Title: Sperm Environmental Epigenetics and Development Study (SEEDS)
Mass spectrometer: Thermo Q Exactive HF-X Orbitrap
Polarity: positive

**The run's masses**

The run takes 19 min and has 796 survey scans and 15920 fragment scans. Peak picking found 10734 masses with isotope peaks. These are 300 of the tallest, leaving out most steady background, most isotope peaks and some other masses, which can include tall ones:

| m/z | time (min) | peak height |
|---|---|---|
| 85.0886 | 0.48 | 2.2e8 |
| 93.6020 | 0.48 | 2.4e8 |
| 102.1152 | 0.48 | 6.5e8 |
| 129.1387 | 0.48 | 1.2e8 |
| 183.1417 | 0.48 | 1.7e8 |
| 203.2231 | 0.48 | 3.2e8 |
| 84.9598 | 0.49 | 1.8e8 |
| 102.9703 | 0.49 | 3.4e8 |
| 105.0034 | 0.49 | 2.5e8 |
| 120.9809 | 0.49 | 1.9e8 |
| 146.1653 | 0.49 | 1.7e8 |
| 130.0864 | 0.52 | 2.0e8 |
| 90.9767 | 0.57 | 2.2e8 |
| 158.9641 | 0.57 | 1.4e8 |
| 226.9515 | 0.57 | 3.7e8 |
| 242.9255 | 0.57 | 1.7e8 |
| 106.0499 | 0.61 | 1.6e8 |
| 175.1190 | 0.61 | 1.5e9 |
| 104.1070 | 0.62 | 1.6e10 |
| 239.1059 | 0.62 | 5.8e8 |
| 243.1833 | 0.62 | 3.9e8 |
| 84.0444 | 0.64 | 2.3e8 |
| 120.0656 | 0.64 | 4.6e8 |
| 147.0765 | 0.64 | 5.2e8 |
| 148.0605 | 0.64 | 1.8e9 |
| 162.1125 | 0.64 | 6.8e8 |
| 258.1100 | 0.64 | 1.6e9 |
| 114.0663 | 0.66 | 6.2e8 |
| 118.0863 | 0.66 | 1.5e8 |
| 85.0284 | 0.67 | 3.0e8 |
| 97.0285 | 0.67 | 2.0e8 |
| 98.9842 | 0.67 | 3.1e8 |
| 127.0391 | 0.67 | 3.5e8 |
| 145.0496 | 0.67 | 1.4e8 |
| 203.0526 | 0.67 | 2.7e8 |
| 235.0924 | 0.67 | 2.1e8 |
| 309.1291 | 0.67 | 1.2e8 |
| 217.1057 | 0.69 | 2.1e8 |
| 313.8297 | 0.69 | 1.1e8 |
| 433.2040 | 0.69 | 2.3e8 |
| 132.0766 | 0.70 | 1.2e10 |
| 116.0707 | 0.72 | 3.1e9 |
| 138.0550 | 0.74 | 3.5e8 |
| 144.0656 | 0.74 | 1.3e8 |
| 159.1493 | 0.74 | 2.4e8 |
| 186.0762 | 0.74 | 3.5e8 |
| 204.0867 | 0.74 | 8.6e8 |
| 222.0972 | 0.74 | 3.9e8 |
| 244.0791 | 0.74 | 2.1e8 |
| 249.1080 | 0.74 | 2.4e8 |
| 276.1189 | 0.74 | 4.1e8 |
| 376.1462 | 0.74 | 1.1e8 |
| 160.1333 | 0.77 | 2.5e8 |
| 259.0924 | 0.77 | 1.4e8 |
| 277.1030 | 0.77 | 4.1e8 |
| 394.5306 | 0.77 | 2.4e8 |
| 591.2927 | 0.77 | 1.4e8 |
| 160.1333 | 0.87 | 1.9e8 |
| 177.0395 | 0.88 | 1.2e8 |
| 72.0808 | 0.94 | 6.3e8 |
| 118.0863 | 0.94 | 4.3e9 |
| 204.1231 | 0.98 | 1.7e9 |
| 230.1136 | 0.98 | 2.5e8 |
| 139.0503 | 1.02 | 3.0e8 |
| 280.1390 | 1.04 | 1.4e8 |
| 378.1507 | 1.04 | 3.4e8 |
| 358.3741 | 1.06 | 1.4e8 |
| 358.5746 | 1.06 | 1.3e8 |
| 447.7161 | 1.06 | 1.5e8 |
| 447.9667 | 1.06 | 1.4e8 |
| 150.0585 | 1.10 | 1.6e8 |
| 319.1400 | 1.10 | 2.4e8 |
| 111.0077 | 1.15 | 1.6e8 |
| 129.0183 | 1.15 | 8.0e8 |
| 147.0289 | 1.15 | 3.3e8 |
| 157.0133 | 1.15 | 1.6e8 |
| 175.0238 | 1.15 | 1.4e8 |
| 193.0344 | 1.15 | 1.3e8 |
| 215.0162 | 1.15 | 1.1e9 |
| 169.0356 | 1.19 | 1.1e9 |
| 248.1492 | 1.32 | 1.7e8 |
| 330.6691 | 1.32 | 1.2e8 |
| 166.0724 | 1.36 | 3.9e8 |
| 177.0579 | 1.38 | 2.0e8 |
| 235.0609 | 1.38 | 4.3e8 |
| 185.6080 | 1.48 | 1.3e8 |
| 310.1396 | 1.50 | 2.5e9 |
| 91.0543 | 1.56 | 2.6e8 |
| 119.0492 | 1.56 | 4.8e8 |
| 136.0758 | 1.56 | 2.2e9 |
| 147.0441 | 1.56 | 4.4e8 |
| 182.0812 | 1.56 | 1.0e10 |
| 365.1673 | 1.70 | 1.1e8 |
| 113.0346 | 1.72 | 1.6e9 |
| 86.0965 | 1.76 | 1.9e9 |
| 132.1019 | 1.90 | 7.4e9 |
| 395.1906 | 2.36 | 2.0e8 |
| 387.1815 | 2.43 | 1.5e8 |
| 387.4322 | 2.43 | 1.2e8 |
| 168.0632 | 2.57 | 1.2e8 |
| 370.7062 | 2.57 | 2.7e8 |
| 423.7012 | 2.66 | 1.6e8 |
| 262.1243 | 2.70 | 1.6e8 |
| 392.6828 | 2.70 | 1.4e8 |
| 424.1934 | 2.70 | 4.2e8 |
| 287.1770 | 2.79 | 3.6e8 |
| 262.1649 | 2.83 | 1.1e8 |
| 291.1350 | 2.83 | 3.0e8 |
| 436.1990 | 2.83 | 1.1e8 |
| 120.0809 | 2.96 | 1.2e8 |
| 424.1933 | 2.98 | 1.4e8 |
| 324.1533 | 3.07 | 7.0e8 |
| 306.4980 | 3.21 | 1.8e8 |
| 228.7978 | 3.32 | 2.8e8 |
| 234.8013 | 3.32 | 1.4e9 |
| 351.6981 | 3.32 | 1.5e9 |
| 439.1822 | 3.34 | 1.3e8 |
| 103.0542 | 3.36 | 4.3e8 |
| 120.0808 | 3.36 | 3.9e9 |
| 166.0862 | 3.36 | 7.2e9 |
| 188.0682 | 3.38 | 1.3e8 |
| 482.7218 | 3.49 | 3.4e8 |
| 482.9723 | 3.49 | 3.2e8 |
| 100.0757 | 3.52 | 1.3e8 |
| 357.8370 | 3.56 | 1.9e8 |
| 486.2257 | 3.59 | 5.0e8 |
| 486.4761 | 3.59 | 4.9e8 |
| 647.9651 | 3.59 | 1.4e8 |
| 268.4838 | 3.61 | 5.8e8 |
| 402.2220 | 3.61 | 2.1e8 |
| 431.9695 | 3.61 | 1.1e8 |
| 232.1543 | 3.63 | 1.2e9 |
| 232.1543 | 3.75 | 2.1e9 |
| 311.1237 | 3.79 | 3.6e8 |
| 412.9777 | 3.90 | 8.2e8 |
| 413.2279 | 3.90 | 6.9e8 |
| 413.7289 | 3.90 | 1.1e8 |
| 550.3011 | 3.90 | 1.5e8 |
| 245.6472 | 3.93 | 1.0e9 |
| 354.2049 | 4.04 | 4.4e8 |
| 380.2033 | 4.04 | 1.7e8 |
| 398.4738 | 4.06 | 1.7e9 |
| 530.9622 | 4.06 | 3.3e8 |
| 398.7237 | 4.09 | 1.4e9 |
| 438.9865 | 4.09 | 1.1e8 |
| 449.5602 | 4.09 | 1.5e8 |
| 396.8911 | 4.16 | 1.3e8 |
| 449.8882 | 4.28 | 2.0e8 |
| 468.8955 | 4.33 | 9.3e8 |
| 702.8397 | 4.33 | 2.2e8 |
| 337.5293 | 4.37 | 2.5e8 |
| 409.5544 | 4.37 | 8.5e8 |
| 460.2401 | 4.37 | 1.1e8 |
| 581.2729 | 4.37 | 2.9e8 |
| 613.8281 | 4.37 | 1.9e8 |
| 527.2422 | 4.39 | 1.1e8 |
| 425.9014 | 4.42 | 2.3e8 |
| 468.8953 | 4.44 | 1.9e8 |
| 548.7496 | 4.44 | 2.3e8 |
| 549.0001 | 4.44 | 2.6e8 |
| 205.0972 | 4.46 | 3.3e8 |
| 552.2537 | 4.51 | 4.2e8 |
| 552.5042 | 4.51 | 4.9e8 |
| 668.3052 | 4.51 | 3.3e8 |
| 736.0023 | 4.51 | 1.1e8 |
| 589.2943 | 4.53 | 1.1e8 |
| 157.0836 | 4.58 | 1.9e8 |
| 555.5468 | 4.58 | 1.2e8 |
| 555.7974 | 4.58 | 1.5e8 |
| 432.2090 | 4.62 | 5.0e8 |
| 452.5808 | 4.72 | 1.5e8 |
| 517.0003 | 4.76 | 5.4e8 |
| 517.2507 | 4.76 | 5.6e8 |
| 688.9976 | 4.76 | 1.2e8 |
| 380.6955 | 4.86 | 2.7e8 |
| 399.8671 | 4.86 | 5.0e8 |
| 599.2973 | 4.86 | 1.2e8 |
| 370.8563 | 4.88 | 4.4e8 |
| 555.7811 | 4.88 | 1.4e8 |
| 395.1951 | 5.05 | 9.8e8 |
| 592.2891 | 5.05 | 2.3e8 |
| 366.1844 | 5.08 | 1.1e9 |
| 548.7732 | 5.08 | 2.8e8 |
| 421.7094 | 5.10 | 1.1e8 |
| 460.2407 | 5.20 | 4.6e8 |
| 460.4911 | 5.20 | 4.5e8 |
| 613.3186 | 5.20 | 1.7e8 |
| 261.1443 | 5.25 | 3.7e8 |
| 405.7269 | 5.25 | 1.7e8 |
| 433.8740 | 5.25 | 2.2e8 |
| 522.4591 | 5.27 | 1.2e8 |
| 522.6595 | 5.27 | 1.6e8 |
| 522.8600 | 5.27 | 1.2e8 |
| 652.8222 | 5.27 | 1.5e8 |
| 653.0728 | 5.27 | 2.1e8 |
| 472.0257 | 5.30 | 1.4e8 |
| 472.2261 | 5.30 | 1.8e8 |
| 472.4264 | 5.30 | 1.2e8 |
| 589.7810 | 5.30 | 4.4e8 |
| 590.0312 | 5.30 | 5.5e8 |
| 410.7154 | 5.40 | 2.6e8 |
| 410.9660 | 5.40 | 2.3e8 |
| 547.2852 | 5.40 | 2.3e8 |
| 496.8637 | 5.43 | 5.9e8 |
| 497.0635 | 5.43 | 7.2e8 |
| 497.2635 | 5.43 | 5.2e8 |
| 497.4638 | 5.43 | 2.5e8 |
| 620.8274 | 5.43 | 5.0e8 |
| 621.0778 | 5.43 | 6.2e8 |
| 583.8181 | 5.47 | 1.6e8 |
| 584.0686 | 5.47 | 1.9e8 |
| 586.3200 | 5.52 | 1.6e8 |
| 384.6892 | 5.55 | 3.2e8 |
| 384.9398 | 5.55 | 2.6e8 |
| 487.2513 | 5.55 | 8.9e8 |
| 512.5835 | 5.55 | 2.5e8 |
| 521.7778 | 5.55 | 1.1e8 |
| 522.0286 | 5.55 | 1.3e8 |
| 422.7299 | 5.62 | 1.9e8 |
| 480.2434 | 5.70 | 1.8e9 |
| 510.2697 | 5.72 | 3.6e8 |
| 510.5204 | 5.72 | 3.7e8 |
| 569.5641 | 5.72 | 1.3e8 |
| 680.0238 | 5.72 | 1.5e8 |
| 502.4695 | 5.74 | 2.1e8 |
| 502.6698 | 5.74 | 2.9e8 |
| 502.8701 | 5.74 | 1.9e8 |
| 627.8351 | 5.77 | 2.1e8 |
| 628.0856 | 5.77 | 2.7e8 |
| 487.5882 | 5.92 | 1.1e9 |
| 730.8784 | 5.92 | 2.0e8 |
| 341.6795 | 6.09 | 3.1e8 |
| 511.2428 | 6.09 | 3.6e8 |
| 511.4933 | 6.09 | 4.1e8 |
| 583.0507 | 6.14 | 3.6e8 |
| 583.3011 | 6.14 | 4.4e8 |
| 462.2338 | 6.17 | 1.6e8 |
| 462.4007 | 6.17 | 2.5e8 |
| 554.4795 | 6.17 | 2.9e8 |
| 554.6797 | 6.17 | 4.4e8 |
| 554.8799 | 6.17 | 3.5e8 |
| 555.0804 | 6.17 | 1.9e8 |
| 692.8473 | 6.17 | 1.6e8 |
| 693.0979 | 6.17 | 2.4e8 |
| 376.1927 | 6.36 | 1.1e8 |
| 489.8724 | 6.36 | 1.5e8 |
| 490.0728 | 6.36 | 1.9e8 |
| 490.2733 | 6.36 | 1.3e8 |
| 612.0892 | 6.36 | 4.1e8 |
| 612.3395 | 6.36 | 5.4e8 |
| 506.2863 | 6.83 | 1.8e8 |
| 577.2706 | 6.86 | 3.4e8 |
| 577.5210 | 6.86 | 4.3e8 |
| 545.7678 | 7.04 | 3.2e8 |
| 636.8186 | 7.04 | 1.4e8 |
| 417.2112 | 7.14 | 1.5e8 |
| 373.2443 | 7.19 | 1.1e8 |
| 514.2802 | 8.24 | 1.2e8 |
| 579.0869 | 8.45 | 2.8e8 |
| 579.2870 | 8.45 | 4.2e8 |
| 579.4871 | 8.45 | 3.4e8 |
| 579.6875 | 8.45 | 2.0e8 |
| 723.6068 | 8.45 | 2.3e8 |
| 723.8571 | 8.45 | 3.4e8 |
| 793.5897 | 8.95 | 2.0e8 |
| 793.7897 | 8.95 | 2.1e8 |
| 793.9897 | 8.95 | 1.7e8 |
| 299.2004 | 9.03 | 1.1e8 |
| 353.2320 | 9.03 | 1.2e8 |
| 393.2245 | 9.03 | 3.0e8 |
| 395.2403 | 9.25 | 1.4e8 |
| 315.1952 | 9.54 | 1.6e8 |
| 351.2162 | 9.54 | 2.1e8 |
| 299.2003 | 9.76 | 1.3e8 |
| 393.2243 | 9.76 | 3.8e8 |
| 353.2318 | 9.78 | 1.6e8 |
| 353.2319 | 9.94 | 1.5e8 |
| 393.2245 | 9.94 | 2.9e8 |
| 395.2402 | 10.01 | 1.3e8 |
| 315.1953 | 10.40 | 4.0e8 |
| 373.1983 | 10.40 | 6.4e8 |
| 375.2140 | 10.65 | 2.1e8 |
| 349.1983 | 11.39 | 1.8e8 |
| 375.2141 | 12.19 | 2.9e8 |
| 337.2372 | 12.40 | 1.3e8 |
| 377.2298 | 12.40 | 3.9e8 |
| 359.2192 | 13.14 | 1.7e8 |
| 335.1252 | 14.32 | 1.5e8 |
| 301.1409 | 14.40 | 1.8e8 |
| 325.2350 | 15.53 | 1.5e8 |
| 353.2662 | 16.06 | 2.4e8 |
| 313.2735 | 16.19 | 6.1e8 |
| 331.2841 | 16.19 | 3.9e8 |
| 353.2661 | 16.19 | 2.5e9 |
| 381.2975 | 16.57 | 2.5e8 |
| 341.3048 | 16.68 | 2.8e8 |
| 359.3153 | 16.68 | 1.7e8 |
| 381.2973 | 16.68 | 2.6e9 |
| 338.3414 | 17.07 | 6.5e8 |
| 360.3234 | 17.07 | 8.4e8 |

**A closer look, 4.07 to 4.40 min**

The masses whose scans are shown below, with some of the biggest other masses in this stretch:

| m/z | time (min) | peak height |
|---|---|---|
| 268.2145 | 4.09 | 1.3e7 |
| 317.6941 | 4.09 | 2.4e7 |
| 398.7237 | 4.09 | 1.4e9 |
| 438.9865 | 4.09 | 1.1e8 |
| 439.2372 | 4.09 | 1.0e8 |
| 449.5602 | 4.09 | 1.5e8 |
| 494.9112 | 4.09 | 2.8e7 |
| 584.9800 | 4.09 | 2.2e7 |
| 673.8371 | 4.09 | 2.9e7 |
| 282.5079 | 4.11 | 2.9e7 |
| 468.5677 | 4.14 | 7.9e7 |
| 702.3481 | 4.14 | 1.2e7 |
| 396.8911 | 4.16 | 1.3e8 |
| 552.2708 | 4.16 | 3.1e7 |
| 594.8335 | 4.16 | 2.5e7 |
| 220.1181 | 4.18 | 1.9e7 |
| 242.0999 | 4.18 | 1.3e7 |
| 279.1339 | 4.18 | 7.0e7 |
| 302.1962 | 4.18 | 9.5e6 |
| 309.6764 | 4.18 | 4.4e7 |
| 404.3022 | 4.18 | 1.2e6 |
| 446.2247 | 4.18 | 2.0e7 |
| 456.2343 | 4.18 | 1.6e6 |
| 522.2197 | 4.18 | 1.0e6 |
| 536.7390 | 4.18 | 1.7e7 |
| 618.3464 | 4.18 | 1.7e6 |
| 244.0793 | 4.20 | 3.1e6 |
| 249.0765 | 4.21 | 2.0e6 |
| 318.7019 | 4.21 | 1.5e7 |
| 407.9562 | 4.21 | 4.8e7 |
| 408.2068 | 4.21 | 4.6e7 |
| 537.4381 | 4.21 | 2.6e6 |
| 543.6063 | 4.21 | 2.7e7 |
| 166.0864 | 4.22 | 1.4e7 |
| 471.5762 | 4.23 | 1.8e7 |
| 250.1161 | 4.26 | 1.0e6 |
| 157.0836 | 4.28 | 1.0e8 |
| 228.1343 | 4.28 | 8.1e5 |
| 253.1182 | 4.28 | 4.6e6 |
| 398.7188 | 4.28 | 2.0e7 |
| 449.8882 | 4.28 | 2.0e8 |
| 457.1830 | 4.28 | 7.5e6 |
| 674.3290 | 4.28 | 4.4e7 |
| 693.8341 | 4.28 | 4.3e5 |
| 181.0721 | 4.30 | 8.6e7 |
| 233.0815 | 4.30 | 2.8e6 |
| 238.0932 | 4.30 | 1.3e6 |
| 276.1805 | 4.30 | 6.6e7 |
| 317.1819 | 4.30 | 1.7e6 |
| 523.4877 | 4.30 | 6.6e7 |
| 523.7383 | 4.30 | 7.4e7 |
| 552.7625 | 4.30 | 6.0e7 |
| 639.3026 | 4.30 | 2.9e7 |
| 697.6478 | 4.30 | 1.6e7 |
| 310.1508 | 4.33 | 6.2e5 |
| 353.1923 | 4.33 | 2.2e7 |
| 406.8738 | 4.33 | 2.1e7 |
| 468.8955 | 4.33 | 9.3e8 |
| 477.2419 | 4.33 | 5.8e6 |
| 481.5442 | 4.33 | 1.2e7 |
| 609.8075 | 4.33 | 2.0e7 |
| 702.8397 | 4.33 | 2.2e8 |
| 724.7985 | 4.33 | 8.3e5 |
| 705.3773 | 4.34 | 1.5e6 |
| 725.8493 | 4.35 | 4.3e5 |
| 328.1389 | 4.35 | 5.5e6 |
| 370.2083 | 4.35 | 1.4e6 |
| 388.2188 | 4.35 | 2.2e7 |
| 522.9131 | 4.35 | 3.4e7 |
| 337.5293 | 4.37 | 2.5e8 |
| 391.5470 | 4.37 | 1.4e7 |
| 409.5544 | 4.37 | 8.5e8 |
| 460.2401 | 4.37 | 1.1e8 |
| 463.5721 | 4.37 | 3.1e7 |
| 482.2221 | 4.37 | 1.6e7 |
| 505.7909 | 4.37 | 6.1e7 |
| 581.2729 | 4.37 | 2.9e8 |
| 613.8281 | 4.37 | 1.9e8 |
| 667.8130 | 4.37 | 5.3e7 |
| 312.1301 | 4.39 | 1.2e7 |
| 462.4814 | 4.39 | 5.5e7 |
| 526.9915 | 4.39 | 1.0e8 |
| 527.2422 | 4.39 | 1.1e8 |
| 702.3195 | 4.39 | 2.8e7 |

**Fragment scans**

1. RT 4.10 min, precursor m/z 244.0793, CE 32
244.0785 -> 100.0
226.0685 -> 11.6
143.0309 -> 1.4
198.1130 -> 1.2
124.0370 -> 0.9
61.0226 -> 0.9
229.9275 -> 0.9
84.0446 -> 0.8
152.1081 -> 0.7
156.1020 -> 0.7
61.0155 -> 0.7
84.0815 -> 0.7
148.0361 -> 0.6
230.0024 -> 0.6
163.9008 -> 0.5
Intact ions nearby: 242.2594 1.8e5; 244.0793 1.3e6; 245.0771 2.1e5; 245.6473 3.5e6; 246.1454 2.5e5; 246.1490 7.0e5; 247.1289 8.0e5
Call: [M+Na]+ of C8H15NO6; best candidate, uncertain: N-Acetyl-D-Mannosamine, CC(=O)NC(C=O)C(O)C(O)C(O)CO. Likely class: Organooxygen compounds.
Annotated peaks:
  84.0446: C4H6NO+
  84.0815: C5H10N+
  124.0370: C4H7NNaO2+
  143.0309: C4H8NaO4+
  226.0685: C8H13NNaO5+ (loss of H2O)
  244.0785: precursor
Candidates for C8H15NO6 [M+Na]+, with the chance of each:
  N-Acetyl-D-Mannosamine, CC(=O)NC(C=O)C(O)C(O)C(O)CO 0.66
  N-acetylglucosamine, CC(=O)NC1C(O)OC(CO)C(O)C1O 0.07
  something else 0.27

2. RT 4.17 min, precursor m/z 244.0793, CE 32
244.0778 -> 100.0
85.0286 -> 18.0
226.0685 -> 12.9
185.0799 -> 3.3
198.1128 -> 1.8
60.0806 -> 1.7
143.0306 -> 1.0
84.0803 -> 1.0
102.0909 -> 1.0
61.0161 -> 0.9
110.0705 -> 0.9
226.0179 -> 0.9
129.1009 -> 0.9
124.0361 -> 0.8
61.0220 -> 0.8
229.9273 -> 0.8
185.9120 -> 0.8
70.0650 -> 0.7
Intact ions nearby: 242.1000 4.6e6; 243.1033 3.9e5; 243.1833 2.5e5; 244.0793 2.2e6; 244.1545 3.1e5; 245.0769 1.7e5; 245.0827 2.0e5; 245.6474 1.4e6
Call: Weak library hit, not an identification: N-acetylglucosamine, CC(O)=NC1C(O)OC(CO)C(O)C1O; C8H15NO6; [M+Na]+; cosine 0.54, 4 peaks. Ranked ion formulas (unconfirmed): C8H15NNaO6+ 0.82. Top candidate: [M+Na]+ of C8H15NO6. If C8H15NNaO6+: peaks explained: 226.0685 C8H13NNaO5+, 124.0361 C4H7NNaO2+, 102.0909 C5H12NO+, 85.0286 C4H5O2+, 84.0803 C5H10N+, 70.0650 C4H8N+, 60.0806 C3H10N+. Losses from the precursor: H2O to 226.0685.

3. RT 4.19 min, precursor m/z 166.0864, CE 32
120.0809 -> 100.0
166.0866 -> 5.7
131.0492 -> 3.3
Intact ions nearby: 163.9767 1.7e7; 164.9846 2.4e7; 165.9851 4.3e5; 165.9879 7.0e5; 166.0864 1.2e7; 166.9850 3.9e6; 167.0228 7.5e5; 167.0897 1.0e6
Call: [M+H]+ of Phenylalanine (C9H11NO2); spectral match. c1(CC(N)C(=O)O)ccccc1 Stereochemistry is not determined.
Annotated peaks:
  120.0809: C8H10N+ (loss of CH2O2)
  131.0492: C9H7O+ (loss of H2O + NH3)
  166.0866: precursor

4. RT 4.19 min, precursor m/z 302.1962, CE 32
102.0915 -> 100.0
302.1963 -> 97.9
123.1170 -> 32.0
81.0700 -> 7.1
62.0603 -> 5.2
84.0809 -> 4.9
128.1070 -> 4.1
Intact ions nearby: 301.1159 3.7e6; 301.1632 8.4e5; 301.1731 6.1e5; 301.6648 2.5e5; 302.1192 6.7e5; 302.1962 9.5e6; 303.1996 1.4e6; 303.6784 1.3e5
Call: [M+H]+ of C15H27NO5; best candidate, uncertain: CC1(C)CC(OC(=O)CCC(=O)O)CC(C)(C)N1CCO.
Annotated peaks:
  62.0603: C2H8NO+
  81.0700: C6H9+
  84.0809: C5H10N+
  102.0915: C5H12NO+
  123.1170: C9H15+
  128.1070: C7H14NO+
  302.1963: precursor
Candidates for C15H27NO5 [M+H]+, with the chance of each:
  CC1(C)CC(OC(=O)CCC(=O)O)CC(C)(C)N1CCO 0.65
  CC1(C)CC(O)CC(C)(C)N1CCOC(=O)CCC(=O)O 0.05
  CCON1C(C)(C)CC(OC(=O)CCC(=O)O)CC1(C)C 0.04
  CC(O)N1C(C)(C)CC(OC(=O)CCC(=O)O)CC1(C)C 0.03
  something else 0.23

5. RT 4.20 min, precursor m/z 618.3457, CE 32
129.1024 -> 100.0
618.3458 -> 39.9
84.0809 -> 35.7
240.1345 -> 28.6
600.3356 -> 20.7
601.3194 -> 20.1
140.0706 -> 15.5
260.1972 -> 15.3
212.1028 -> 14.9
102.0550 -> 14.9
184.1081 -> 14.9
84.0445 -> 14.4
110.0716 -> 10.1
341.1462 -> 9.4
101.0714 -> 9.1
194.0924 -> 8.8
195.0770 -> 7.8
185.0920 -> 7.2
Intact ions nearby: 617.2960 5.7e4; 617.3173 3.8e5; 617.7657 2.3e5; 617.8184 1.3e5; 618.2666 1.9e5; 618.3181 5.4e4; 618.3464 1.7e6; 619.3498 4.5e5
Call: Best ion formula, uncertain: C26H48N7O10+.
Annotated peaks:
  84.0445: C4H6NO+
  84.0809: C5H10N+
  101.0714: C4H9N2O+
  102.0550: C4H8NO2+
  110.0716: C5H8N3+
  129.1024: C6H13N2O+
  140.0706: C7H10NO2+
  184.1081: C8H14N3O2+
  185.0920: C8H13N2O3+
  194.0924: C9H12N3O2+
  195.0770: C9H11N2O3+
  212.1028: C9H14N3O3+
  240.1345: C11H18N3O3+
  260.1972: C12H26N3O3+
  341.1462: C14H21N4O6+
  600.3356: C26H46N7O9+ (loss of H2O)
  601.3194: C26H45N6O10+ (loss of NH3)
  618.3458: precursor

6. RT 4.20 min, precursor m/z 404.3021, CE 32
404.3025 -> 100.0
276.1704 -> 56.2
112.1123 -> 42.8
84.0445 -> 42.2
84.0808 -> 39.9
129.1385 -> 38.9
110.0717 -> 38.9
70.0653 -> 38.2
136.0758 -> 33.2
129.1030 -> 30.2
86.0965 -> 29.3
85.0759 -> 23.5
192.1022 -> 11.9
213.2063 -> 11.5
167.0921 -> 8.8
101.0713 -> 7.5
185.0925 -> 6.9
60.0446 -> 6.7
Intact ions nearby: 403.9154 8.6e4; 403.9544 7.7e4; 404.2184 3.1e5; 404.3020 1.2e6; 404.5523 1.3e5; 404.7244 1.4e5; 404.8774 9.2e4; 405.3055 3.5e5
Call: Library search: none. Ranked ion formulas (unconfirmed): C22H38N5O2+ 0.49. Low-mass fragments fit 136.0758 C8H10NO+, 129.1385 C7H17N2+, 112.1123 C7H14N+, 110.0717 C5H8N3+, 101.0713 C4H9N2O+, 86.0965 C5H12N+, 85.0759 C4H9N2+, 84.0808 C5H10N+, 84.0445 C4H6NO+, 70.0653 C4H8N+, 60.0446 C2H6NO+. Often a marker: 136.0758 (tyrosine immonium), 110.0717 (histidine immonium), 86.0965 (leucine or isoleucine immonium); isomers are possible.

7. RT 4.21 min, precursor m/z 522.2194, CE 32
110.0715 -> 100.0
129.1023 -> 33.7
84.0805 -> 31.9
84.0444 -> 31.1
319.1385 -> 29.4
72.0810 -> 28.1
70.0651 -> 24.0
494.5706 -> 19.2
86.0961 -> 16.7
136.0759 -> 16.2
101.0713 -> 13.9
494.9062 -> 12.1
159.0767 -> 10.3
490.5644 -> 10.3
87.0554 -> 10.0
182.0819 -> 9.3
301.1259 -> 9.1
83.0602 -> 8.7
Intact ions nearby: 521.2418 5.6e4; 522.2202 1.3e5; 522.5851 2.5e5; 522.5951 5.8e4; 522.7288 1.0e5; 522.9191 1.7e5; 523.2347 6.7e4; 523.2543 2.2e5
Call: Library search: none. No confident formula. Low-mass fragments fit 159.0767 C6H11N2O3+, 136.0759 C8H10NO+, 129.1023 C6H13N2O+, 110.0715 C5H8N3+, 101.0713 C4H9N2O+, 87.0554 C3H7N2O+, 86.0961 C5H12N+, 84.0805 C5H10N+, 84.0444 C4H6NO+, 83.0602 C4H7N2+, 72.0810 C4H10N+, 70.0651 C4H8N+. Often a marker: 136.0759 (tyrosine immonium), 110.0715 (histidine immonium), 86.0961 (leucine or isoleucine immonium); isomers are possible. The spectrum may be mixed.

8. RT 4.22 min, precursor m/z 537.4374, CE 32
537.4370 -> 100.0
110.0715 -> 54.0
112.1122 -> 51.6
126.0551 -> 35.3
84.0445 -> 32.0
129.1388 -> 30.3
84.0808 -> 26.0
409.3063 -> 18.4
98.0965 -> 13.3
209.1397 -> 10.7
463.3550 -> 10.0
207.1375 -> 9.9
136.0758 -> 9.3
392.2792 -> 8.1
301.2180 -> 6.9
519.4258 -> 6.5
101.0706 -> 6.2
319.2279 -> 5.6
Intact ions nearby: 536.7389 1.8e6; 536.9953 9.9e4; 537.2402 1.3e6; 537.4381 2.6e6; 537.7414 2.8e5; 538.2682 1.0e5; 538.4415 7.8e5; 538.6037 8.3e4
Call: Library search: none. Ranked ion formulas (unconfirmed): C30H57N4O4+ 0.57. Top candidate: [M+H]+ of C30H56N4O4. If C30H57N4O4+: peaks explained: 519.4258 C30H55N4O3+, 463.3550 C27H47N2O4+, 409.3063 C23H41N2O4+, 392.2792 C23H38NO4+, 319.2279 C20H31O3+, 209.1397 C10H17N4O+, 207.1375 C13H19O2+, 136.0758 C8H10NO+, 129.1388 C7H17N2+, 126.0551 C6H8NO2+, 112.1122 C7H14N+, 110.0715 C5H8N3+, 101.0706 C4H9N2O+, 98.0965 C6H12N+, 84.0808 C5H10N+, 84.0445 C4H6NO+. The spectrum may be mixed.

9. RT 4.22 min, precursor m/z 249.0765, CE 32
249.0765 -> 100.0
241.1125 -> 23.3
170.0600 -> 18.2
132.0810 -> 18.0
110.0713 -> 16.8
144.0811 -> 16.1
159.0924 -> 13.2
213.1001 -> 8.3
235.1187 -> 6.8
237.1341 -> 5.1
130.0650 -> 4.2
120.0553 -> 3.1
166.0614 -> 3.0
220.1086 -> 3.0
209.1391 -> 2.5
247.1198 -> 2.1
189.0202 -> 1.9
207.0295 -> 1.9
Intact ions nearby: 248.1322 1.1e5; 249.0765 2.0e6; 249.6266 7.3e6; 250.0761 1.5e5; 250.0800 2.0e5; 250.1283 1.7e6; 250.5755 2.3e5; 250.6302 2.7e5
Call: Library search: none. No confident formula. Losses from the precursor: HCl to 213.1001. Low-mass fragments fit 144.0811 C10H10N+, 130.0650 C9H8N+, 110.0713 C5H8N3+. Often a marker: 130.0650 (indole methylene), 110.0713 (histidine immonium); isomers are possible. The spectrum may be mixed.

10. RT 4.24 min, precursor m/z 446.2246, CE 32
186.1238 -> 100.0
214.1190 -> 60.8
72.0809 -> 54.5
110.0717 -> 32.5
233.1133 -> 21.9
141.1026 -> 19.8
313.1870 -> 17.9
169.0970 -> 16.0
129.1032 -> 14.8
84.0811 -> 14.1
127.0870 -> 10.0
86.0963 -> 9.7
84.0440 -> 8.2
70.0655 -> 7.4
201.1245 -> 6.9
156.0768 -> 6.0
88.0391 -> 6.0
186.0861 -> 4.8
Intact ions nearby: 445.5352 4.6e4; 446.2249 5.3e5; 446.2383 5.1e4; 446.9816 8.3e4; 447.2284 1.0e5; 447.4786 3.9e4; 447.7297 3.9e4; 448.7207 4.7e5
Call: C18H32N5O8+; most likely C18H31N5O8 as [M+H]+. No structure assigned.
Annotated peaks:
  70.0655: C4H8N+
  72.0809: C4H10N+
  84.0440: C4H6NO+
  84.0811: C5H10N+
  86.0963: C5H12N+
  88.0391: C3H6NO2+
  110.0717: C5H8N3+
  127.0870: C6H11N2O+
  129.1032: C6H13N2O+
  141.1026: C7H13N2O+
  156.0768: C6H10N3O2+
  169.0970: C8H13N2O2+
  186.1238: C8H16N3O2+
  201.1245: C9H17N2O3+
  214.1190: C9H16N3O3+
  233.1133: C9H17N2O5+
Candidates for C18H31N5O8 [M+H]+, with the chance of each:
  CC(C)C(NC(=O)C(N)CC(N)=O)C(=O)NC(C(=O)NC(CC(=O)O)C(=O)O)C(C)C (in silico) 0.16
  something else 0.84

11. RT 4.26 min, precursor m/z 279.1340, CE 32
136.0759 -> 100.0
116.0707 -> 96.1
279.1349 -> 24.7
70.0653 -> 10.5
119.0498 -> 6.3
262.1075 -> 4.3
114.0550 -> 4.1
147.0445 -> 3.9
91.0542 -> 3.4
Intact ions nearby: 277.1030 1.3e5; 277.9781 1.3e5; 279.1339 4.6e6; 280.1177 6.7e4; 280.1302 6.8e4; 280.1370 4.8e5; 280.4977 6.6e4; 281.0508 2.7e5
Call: [M+H]+, C14H18N2O4, NC(Cc1ccc(O)cc1)C(=O)N1CCCC1C(=O)O, tyrosyl-proline [level 2].
Annotated peaks:
  70.0653: C4H8N+ pyrrolinium (proline/pyrrolidine immonium)
  91.0542: C7H7+ benzyl/tropylium
  114.0550: C5H8NO2+ from *N1CCCC1C(=O)O
  116.0707: C5H10NO2+ from *N1CCCC1C(=O)O
  119.0498: C8H7O+
  136.0759: C8H10NO+ tyrosine immonium
  147.0445: C9H7O2+
  262.1075: C14H16NO4+ (loss of NH3)
  279.1349: precursor

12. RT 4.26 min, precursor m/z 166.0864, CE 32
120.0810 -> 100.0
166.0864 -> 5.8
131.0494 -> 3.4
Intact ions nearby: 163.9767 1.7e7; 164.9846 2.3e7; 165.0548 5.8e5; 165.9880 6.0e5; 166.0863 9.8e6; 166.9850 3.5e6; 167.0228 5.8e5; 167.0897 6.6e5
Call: Neutral formula C9H11NO2 ([M+H]+); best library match Phenylalanine, SMILES NC(Cc1ccccc1)C(=O)O. Compound class: Carboxylic acids and derivatives.
Annotated peaks:
  120.0810: C8H10N+ (loss of CH2O2)
  131.0494: C9H7O+ (loss of H2O + NH3)
  166.0864: precursor

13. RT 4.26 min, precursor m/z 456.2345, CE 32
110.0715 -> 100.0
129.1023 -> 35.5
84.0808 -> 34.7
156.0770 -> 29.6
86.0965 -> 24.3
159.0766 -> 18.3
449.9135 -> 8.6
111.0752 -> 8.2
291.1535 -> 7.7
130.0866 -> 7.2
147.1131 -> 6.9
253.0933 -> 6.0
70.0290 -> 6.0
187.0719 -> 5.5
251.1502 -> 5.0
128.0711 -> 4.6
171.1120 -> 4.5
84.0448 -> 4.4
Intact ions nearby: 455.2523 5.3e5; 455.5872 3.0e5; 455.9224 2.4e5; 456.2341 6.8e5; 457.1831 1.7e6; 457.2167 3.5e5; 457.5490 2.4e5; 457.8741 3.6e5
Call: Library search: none. No confident formula. Low-mass fragments fit 159.0766 C6H11N2O3+, 156.0770 C6H10N3O2+, 147.1131 C6H15N2O2+, 130.0866 C6H12NO2+, 129.1023 C6H13N2O+, 110.0715 C5H8N3+, 86.0965 C5H12N+, 84.0808 C5H10N+, 70.0290 C3H4NO+. Often a marker: 110.0715 (histidine immonium), 86.0965 (leucine or isoleucine immonium), 84.0808 (lysine or pipecolate immonium); isomers are possible.

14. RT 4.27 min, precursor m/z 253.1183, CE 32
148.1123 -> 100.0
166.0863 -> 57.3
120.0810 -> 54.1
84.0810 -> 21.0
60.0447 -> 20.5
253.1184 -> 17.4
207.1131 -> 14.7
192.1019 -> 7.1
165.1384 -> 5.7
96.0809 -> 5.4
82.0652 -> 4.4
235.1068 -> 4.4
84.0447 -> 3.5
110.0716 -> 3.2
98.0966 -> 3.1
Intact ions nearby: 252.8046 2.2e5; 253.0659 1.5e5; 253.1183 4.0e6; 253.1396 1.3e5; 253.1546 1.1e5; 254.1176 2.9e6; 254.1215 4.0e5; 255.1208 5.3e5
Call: Tentatively Ser-phe, NC(CO)C(=O)NC(Cc1ccccc1)C(=O)O or a related isomer (C12H16N2O4, [M+H]+). Likely class: Carboxylic acids and derivatives.
Annotated peaks:
  60.0447: C2H6NO+
  82.0652: C5H8N+
  84.0810: C5H10N+
  96.0809: C6H10N+
  120.0810: C8H10N+
  148.1123: C10H14N+
  165.1384: C10H17N2+ (loss of C2O4)
  166.0863: C9H12NO2+ (loss of C3H5NO2)
  192.1019: C11H14NO2+ (loss of CH3NO2)
  207.1131: C11H15N2O2+ (loss of CH2O2)
  253.1184: precursor

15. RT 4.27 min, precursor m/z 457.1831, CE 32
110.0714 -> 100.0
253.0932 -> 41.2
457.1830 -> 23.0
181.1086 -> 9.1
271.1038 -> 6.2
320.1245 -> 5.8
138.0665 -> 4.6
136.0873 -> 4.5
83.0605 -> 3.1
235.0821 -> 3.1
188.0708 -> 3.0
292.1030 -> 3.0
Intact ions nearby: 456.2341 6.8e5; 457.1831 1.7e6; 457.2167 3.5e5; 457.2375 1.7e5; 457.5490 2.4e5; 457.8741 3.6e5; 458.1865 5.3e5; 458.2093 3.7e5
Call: Likely NC(Cc1cnc[nH]1)C(=O)NC(CC(=O)O)C(=O)NC(Cc1c[nH]c2ccccc12)C(=O)O or a close isomer (C21H24N6O6, [M+H]+). Likely class: Polypeptides.
Annotated peaks:
  110.0714: C5H8N3+
  136.0873: C7H10N3+
  138.0665: C6H8N3O+
  181.1086: C8H13N4O+
  253.0932: C10H13N4O4+
  271.1038: C10H15N4O5+
  320.1245: C15H18N3O5+
  457.1830: precursor

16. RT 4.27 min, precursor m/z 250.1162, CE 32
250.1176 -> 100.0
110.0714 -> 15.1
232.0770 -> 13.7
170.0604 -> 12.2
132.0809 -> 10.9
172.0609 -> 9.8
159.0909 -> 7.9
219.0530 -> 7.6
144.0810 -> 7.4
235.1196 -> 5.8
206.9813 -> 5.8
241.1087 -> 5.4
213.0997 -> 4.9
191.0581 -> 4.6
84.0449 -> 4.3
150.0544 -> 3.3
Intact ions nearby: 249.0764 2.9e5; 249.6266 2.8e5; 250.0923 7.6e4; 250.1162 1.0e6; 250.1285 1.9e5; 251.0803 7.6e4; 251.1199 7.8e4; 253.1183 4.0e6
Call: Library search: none. No confident formula. Low-mass fragments fit 110.0714 C5H8N3+, 84.0449 C4H6NO+. Often a marker: 110.0714 (histidine immonium), 84.0449 (glutamate or glutamine fragment); isomers are possible.

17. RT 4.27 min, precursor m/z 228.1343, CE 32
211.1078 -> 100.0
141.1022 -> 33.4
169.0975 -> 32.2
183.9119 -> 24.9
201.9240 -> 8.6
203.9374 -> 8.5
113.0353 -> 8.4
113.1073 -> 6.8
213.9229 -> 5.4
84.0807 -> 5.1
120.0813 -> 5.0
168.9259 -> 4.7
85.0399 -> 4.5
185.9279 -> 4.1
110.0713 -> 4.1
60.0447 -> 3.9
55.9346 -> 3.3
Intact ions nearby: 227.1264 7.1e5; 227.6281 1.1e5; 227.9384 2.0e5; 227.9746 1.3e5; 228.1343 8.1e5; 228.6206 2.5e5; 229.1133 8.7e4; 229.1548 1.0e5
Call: Best ion formula, uncertain: C10H18N3O3+. This spectrum alone may not be enough to confirm it.
Annotated peaks:
  84.0807: C5H10N+
  85.0399: C3H5N2O+
  110.0713: C5H8N3+
  113.0353: C4H5N2O2+
  113.1073: C6H13N2+
  120.0813: C8H10N+
  141.1022: C7H13N2O+ (loss of C3H5NO2)
  169.0975: C8H13N2O2+ (loss of C2H5NO)
  211.1078: C10H15N2O3+ (loss of NH3)
Candidates for C10H17N3O3 [M+H]+, with the chance of each:
  CC(C)CC1NC(=O)C(CC(N)=O)NC1=O 0.08
  Cordycedipeptide A, CCC(C)C1NC(=O)C(CC(N)=O)NC1=O 0.06
  something else 0.86

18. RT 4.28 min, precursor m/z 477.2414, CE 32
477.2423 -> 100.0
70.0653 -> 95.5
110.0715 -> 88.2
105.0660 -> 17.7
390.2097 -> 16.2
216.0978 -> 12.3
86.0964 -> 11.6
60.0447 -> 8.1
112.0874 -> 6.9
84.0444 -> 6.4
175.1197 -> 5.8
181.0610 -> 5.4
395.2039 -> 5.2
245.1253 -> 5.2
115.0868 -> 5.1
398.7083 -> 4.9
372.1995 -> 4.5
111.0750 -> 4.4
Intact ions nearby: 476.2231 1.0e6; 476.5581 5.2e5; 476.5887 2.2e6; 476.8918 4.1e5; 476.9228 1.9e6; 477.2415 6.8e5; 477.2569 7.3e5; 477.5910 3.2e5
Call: Best ion formula, uncertain: C17H33N8O8+. The spectrum may be mixed.
Annotated peaks:
  60.0447: C2H6NO+
  70.0653: C4H8N+
  84.0444: C4H6NO+
  86.0964: C5H12N+
  105.0660: C3H9N2O2+
  110.0715: C5H8N3+
  112.0874: C5H10N3+
  115.0868: C5H11N2O+
  175.1197: C6H15N4O2+
  181.0610: C8H9N2O3+
  216.0978: C8H14N3O4+
  372.1995: C14H26N7O5+
  390.2097: C14H28N7O6+ (loss of C3H5NO2)
  477.2423: precursor
Candidates for C17H32N8O8 [M+H]+, with the chance of each:
  N=C(N)NCCCC(NC(=O)C(CCC(N)=O)NC(=O)C(N)CO)C(=O)NC(CO)C(=O)O (in silico) 0.13
  something else 0.87

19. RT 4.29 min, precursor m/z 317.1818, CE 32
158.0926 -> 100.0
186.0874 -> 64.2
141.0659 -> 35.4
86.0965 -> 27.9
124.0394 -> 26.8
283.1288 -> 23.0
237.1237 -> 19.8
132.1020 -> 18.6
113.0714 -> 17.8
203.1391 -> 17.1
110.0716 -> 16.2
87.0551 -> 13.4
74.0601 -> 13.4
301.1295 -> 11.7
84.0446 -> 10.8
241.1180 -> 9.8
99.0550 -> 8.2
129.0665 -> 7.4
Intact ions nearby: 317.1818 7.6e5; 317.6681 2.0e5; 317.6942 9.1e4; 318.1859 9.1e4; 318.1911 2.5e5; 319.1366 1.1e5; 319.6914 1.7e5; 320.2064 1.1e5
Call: C13H25N4O5+; most likely C13H24N4O5 as [M+H]+. No structure assigned. Likely class: Polypeptides.
Annotated peaks:
  74.0601: C3H8NO+
  84.0446: C4H6NO+
  86.0965: C5H12N+
  87.0551: C3H7N2O+
  99.0550: C4H7N2O+
  110.0716: C5H8N3+
  113.0714: C5H9N2O+
  124.0394: C6H6NO2+
  129.0665: C5H9N2O2+
  132.1020: C6H14NO2+
  141.0659: C6H9N2O2+
  158.0926: C6H12N3O2+
  186.0874: C7H12N3O3+
  203.1391: C9H19N2O3+
  237.1237: C12H17N2O3+
  241.1180: C11H17N2O4+ (loss of C2H8N2O)
Candidates for C13H24N4O5 [M+H]+, with the chance of each:
  Asn-Ala-Leu, CC(C)CC(NC(=O)C(C)NC(=O)C(N)CC(N)=O)C(=O)O 0.19
  Asn-Ala-Ile, CCC(C)C(NC(=O)C(C)NC(=O)C(N)CC(N)=O)C(=O)O 0.11
  something else 0.70

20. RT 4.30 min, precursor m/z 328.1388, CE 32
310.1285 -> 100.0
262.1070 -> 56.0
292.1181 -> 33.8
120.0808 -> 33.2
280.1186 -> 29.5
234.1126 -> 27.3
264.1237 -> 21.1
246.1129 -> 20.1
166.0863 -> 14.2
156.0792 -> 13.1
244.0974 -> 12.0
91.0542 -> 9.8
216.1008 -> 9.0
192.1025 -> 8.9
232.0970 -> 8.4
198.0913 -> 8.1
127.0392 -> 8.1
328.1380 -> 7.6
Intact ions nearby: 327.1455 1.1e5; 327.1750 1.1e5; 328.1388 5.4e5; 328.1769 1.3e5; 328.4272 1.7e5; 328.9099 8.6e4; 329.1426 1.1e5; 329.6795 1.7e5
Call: C15H21NO7, [M+H]+: O=CC(NC(Cc1ccccc1)C(=O)O)C(O)C(O)C(O)CO or an isomer (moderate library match).
Annotated peaks:
  91.0542: C7H7+
  120.0808: C8H10N+
  127.0392: C6H7O3+
  166.0863: C9H12NO2+
  192.1025: C11H14NO2+
  198.0913: C13H12NO+
  232.0970: C13H14NO3+
  244.0974: C14H14NO3+
  246.1129: C14H16NO3+
  264.1237: C14H18NO4+ (loss of CH2O2 + H2O)
  292.1181: C15H18NO5+ (loss of 2 H2O)
  310.1285: C15H20NO6+ (loss of H2O)
  328.1380: precursor

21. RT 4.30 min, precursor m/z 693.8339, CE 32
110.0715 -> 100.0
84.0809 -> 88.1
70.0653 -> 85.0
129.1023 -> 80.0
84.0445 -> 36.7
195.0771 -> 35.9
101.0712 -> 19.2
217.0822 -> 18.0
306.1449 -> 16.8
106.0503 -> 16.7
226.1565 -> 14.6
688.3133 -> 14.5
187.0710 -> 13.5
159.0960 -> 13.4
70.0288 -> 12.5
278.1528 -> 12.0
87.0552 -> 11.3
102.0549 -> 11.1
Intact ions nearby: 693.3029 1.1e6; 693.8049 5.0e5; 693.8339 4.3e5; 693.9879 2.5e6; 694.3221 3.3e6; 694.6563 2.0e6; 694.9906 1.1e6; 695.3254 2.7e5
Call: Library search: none. No confident formula. Low-mass fragments fit 129.1023 C6H13N2O+, 110.0715 C5H8N3+, 106.0503 C3H8NO3+, 102.0549 C4H8NO2+, 101.0712 C4H9N2O+, 87.0552 C3H7N2O+, 84.0809 C5H10N+, 84.0445 C4H6NO+, 70.0653 C4H8N+, 70.0288 C3H4NO+. Often a marker: 110.0715 (histidine immonium), 84.0809 (lysine or pipecolate immonium), 84.0445 (glutamate or glutamine fragment); isomers are possible. The spectrum may be mixed.

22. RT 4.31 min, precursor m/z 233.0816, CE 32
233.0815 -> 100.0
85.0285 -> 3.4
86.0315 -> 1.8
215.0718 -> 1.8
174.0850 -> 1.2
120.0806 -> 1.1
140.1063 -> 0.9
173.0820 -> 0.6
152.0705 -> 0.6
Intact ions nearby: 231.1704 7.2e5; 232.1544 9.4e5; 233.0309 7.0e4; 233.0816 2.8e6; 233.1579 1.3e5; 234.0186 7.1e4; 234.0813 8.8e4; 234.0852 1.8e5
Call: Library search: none. No confident formula. Losses from the precursor: H2O to 215.0718. Low-mass fragments fit 152.0705 C8H10NO2+, 85.0285 C4H5O2+.

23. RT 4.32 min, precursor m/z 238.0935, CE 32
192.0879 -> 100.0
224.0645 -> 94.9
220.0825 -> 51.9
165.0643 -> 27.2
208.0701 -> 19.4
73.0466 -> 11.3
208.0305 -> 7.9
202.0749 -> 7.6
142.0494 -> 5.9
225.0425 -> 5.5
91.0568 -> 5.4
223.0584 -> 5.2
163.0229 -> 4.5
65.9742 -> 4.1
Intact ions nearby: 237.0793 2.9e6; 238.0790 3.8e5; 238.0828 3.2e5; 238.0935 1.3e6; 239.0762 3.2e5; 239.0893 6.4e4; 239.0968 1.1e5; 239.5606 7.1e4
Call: Best ion formula, uncertain: C9H12N5O3+. This ion alone may not settle the call.
Annotated peaks:
  142.0494: C6H8NO3+ (loss of C3H4N4)
  165.0643: C6H7N5O+•
  192.0879: C8H10N5O+ (loss of CH2O2)
  220.0825: C9H10N5O2+ (loss of H2O)

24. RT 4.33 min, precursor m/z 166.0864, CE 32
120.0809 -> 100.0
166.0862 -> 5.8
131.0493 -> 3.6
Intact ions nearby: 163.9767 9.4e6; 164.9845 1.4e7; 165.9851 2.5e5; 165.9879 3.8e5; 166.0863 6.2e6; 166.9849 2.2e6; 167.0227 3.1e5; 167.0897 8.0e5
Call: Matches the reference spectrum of Phenylalanine. Formula C9H11NO2, ion [M+H]+, structure NC(Cc1ccccc1)C(=O)O.
Annotated peaks:
  120.0809: C8H10N+ (loss of CH2O2)
  131.0493: C9H7O+ (loss of H2O + NH3)
  166.0862: precursor

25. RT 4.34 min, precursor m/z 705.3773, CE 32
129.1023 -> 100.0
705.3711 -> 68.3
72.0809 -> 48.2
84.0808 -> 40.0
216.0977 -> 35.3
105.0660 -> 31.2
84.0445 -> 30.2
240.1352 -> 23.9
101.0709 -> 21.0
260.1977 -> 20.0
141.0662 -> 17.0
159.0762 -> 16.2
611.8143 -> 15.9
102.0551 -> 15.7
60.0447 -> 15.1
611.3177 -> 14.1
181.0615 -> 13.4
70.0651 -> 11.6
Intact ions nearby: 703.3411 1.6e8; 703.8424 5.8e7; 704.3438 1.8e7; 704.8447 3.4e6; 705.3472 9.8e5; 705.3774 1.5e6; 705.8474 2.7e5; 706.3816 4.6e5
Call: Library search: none. No confident formula. Low-mass fragments fit 159.0762 C6H11N2O3+, 141.0662 C6H9N2O2+, 129.1023 C6H13N2O+, 105.0660 C3H9N2O2+, 102.0551 C4H8NO2+, 101.0709 C4H9N2O+, 84.0808 C5H10N+, 84.0445 C4H6NO+, 72.0809 C4H10N+, 70.0651 C4H8N+, 60.0447 C2H6NO+. Often a marker: 84.0808 (lysine or pipecolate immonium), 84.0445 (glutamate or glutamine fragment); isomers are possible. The spectrum may be mixed.

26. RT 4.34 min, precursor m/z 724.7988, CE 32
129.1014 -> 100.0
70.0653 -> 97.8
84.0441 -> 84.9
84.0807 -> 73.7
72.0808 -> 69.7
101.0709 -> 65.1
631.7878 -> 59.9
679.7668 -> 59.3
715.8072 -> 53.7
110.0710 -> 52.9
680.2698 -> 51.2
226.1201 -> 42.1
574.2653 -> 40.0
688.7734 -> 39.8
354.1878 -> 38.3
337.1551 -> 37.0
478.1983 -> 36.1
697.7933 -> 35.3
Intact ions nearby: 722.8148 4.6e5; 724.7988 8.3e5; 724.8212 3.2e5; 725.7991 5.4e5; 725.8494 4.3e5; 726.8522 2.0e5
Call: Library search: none. No confident formula. Low-mass fragments fit 110.0710 C5H8N3+, 101.0709 C4H9N2O+, 84.0807 C5H10N+, 84.0441 C4H6NO+, 72.0808 C4H10N+, 70.0653 C4H8N+. Often a marker: 110.0710 (histidine immonium), 84.0807 (lysine or pipecolate immonium), 84.0441 (glutamate or glutamine fragment); isomers are possible.

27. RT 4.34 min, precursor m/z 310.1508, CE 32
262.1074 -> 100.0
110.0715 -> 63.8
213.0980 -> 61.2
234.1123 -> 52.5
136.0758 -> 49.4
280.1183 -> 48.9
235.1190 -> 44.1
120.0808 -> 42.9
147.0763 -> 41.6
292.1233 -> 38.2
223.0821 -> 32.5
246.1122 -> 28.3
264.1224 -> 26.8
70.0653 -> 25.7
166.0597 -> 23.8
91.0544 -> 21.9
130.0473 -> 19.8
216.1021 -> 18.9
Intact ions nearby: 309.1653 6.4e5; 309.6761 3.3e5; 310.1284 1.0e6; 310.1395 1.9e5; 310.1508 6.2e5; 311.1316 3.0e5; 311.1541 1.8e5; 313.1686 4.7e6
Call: Best ion formula, uncertain: C13H20N5O4+. The spectrum may be mixed.
Annotated peaks:
  70.0653: C4H8N+
  91.0544: C7H7+
  110.0715: C5H8N3+
  120.0808: C8H10N+
  136.0758: C8H10NO+
  147.0763: C5H11N2O3+
  213.0980: C8H13N4O3+ (loss of C5H7NO)
  223.0821: C9H11N4O3+ (loss of C4H9NO)
  235.1190: C11H15N4O2+ (loss of C2H5NO2)
  246.1122: C12H14N4O2+•
  264.1224: C12H16N4O3+•
Candidates for C13H19N5O4 [M+H]+, with the chance of each:
  O=C(O)CNC(=O)C(Cc1cnc[nH]1)NC(=O)C1CCCN1 0.38
  NC(Cc1cnc[nH]1)C(=O)N1CCCC1C(=O)NCC(=O)O 0.04
  something else 0.58

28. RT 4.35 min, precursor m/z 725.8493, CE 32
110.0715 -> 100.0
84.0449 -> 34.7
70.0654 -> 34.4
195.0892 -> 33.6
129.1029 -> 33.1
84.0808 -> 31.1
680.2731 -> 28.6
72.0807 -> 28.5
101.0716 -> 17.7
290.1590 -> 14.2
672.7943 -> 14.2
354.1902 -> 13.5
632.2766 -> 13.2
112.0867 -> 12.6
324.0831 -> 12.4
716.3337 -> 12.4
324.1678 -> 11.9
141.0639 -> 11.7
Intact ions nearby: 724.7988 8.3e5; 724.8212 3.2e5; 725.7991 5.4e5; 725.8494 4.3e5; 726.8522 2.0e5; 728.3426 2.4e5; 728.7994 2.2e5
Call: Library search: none. No confident formula. Low-mass fragments fit 129.1029 C6H13N2O+, 112.0867 C5H10N3+, 110.0715 C5H8N3+, 84.0808 C5H10N+, 84.0449 C4H6NO+, 72.0807 C4H10N+, 70.0654 C4H8N+. Often a marker: 110.0715 (histidine immonium), 84.0808 (lysine or pipecolate immonium), 84.0449 (glutamate or glutamine fragment); isomers are possible. The spectrum may be mixed.

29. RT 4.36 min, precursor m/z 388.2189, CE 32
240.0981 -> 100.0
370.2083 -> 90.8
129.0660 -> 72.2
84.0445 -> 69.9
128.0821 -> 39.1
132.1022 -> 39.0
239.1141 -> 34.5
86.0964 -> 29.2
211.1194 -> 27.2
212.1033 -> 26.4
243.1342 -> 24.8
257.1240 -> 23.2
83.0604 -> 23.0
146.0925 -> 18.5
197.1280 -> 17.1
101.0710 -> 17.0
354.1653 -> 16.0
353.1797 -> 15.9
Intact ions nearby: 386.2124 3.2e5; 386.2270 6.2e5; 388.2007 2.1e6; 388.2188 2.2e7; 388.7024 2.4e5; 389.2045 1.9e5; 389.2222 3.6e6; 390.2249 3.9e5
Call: C16H30N5O6+; most likely C16H29N5O6 as [M+H]+. No structure assigned.
Annotated peaks:
  83.0604: C4H7N2+
  84.0445: C4H6NO+
  86.0964: C5H12N+
  101.0710: C4H9N2O+
  128.0821: C5H10N3O+
  129.0660: C5H9N2O2+
  132.1022: C6H14NO2+
  146.0925: C5H12N3O2+
  197.1280: C10H17N2O2+
  211.1194: C9H15N4O2+
  212.1033: C9H14N3O3+
  239.1141: C10H15N4O3+
  240.0981: C10H14N3O4+
  243.1342: C11H19N2O4+
  257.1240: C10H17N4O4+
  370.2083: C16H28N5O5+ (loss of H2O)
Candidates for C16H29N5O6 [M+H]+, with the chance of each:
  Gln-Gln-Leu, CC(C)CC(NC(=O)C(CCC(N)=O)NC(=O)C(N)CCC(N)=O)C(=O)O 0.28
  Gln-Gln-Ile, CCC(C)C(NC(=O)C(CCC(N)=O)NC(=O)C(N)CCC(N)=O)C(=O)O 0.15
  something else 0.57

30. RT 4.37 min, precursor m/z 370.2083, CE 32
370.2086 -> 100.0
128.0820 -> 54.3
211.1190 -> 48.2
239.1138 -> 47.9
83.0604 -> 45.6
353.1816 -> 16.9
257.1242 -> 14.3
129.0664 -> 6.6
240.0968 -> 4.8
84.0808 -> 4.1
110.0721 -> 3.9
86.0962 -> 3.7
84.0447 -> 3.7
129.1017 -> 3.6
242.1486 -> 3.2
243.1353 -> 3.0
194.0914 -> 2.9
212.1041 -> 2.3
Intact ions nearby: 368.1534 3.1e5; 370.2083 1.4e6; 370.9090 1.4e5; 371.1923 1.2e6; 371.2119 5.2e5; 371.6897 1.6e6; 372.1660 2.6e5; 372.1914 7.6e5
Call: Appears at about the same time as scan 29, and together they fit one molecule, C16H29N5O6, as [M+H]+ there and [M+H-H2O]+ here. The ion is then C16H28N5O5+.
Annotated peaks:
  83.0604: C4H7N2+
  84.0447: C4H6NO+
  84.0808: C5H10N+
  86.0962: C5H12N+
  110.0721: C5H8N3+
  128.0820: C5H10N3O+
  129.0664: C5H9N2O2+
  129.1017: C6H13N2O+
  211.1190: C9H15N4O2+
  239.1138: C10H15N4O3+
  257.1242: C10H17N4O4+
  353.1816: C16H25N4O5+ (loss of NH3)
  370.2086: precursor

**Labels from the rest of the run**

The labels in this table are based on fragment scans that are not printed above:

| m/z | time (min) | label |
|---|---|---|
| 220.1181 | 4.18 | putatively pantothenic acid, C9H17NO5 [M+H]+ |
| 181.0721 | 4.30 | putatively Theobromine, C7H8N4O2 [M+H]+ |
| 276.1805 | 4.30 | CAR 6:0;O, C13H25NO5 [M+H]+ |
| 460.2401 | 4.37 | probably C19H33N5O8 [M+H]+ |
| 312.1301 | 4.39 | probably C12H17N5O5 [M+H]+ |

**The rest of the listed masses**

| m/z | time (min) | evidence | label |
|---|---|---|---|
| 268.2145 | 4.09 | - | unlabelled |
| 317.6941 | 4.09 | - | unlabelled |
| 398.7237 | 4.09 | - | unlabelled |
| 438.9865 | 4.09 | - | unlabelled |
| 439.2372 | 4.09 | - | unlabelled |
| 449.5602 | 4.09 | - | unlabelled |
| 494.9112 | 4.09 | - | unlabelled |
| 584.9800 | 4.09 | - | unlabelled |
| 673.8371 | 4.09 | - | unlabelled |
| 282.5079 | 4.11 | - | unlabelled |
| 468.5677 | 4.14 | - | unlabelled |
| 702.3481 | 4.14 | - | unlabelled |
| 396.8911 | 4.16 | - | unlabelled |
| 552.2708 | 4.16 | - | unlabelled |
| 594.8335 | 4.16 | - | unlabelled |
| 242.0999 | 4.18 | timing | probably [M+Na]+ of the molecule that gives 220.1181 (putatively pantothenic acid) |
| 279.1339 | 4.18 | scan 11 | putatively tyrosyl-proline, C14H18N2O4 [M+H]+ |
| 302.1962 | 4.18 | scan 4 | tentatively CC1(C)CC(OC(=O)CCC(=O)O)CC(C)(C)N1CCO, C15H27NO5 [M+H]+, usually a lab contaminant |
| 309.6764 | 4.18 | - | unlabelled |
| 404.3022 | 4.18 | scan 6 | unlabelled |
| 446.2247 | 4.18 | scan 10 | probably C18H31N5O8 [M+H]+ |
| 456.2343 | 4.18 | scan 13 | unlabelled |
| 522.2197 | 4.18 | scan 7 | unlabelled |
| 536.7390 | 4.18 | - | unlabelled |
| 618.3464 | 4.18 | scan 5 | tentatively C26H48N7O10+ |
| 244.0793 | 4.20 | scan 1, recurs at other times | tentatively N-Acetyl-D-Mannosamine, C8H15NO6 [M+Na]+ (perhaps background, or a peak's tail) |
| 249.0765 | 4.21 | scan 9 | unlabelled |
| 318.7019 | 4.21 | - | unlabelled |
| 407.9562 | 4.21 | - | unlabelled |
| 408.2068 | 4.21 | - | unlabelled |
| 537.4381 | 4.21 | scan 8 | unlabelled |
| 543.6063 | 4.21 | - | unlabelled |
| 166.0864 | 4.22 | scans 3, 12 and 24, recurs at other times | putatively Phenylalanine, C9H11NO2 [M+H]+ (perhaps background, or a peak's tail) |
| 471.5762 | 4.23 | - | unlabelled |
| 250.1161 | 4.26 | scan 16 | unlabelled |
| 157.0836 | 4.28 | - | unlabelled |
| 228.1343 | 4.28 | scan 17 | tentatively C10H18N3O3+ |
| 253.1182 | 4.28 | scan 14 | tentatively Ser-phe or an isomer, C12H16N2O4 [M+H]+ |
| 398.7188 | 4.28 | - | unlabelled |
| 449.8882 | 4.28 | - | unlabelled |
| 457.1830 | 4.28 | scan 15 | likely NC(Cc1cnc[nH]1)C(=O)NC(CC(=O)O)C(=O)NC(Cc1c[nH]c2ccccc12)C(=O)O or an isomer, C21H24N6O6 [M+H]+ |
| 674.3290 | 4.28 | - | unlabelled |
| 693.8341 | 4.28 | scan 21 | unlabelled |
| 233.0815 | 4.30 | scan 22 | unlabelled |
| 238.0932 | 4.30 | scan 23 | tentatively C9H12N5O3+ |
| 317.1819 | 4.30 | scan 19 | probably C13H24N4O5 [M+H]+ |
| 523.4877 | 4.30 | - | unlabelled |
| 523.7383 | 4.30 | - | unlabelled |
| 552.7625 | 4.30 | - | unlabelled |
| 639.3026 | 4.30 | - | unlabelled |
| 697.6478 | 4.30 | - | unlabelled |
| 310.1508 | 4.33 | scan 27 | tentatively C13H20N5O4+ (the spectrum may be mixed) |
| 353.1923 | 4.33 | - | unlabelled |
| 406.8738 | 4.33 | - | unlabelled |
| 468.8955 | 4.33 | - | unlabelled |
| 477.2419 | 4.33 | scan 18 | tentatively C17H33N8O8+ (the spectrum may be mixed) |
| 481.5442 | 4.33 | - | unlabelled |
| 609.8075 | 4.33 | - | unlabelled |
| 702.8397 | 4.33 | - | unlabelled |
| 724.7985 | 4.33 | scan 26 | unlabelled |
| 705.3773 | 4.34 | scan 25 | unlabelled |
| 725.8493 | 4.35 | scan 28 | unlabelled |
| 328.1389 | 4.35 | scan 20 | tentatively O=CC(NC(Cc1ccccc1)C(=O)O)C(O)C(O)C(O)CO or an isomer, C15H21NO7 [M+H]+ |
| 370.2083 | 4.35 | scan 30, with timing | probably [M+H-H2O]+ of the molecule that gives 388.2188 (C16H29N5O6) |
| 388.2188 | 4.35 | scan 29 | probably C16H29N5O6 [M+H]+ |
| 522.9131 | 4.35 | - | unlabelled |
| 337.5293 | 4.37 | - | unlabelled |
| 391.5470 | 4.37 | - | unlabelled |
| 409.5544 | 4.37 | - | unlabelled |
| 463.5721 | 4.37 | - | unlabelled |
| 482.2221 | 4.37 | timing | probably [M+Na]+ of the molecule that gives 460.2401 (C19H33N5O8) |
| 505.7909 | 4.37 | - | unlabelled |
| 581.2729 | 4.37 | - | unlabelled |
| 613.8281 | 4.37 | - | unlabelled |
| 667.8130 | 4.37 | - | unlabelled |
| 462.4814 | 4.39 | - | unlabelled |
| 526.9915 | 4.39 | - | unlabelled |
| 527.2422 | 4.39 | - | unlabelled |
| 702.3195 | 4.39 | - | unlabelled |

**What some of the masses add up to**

- At 4.18 min, 2 masses probably come from one molecule, putatively pantothenic acid (C9H17NO5): 220.1181 [M+H]+ and 242.0999 [M+Na]+.
- At 4.35 min, 2 masses probably come from one molecule, C16H29N5O6: 388.2188 [M+H]+ and 370.2083 [M+H-H2O]+.
- At 4.37 min, 2 masses probably come from one molecule, C19H33N5O8: 460.2401 [M+H]+ and 482.2221 [M+Na]+.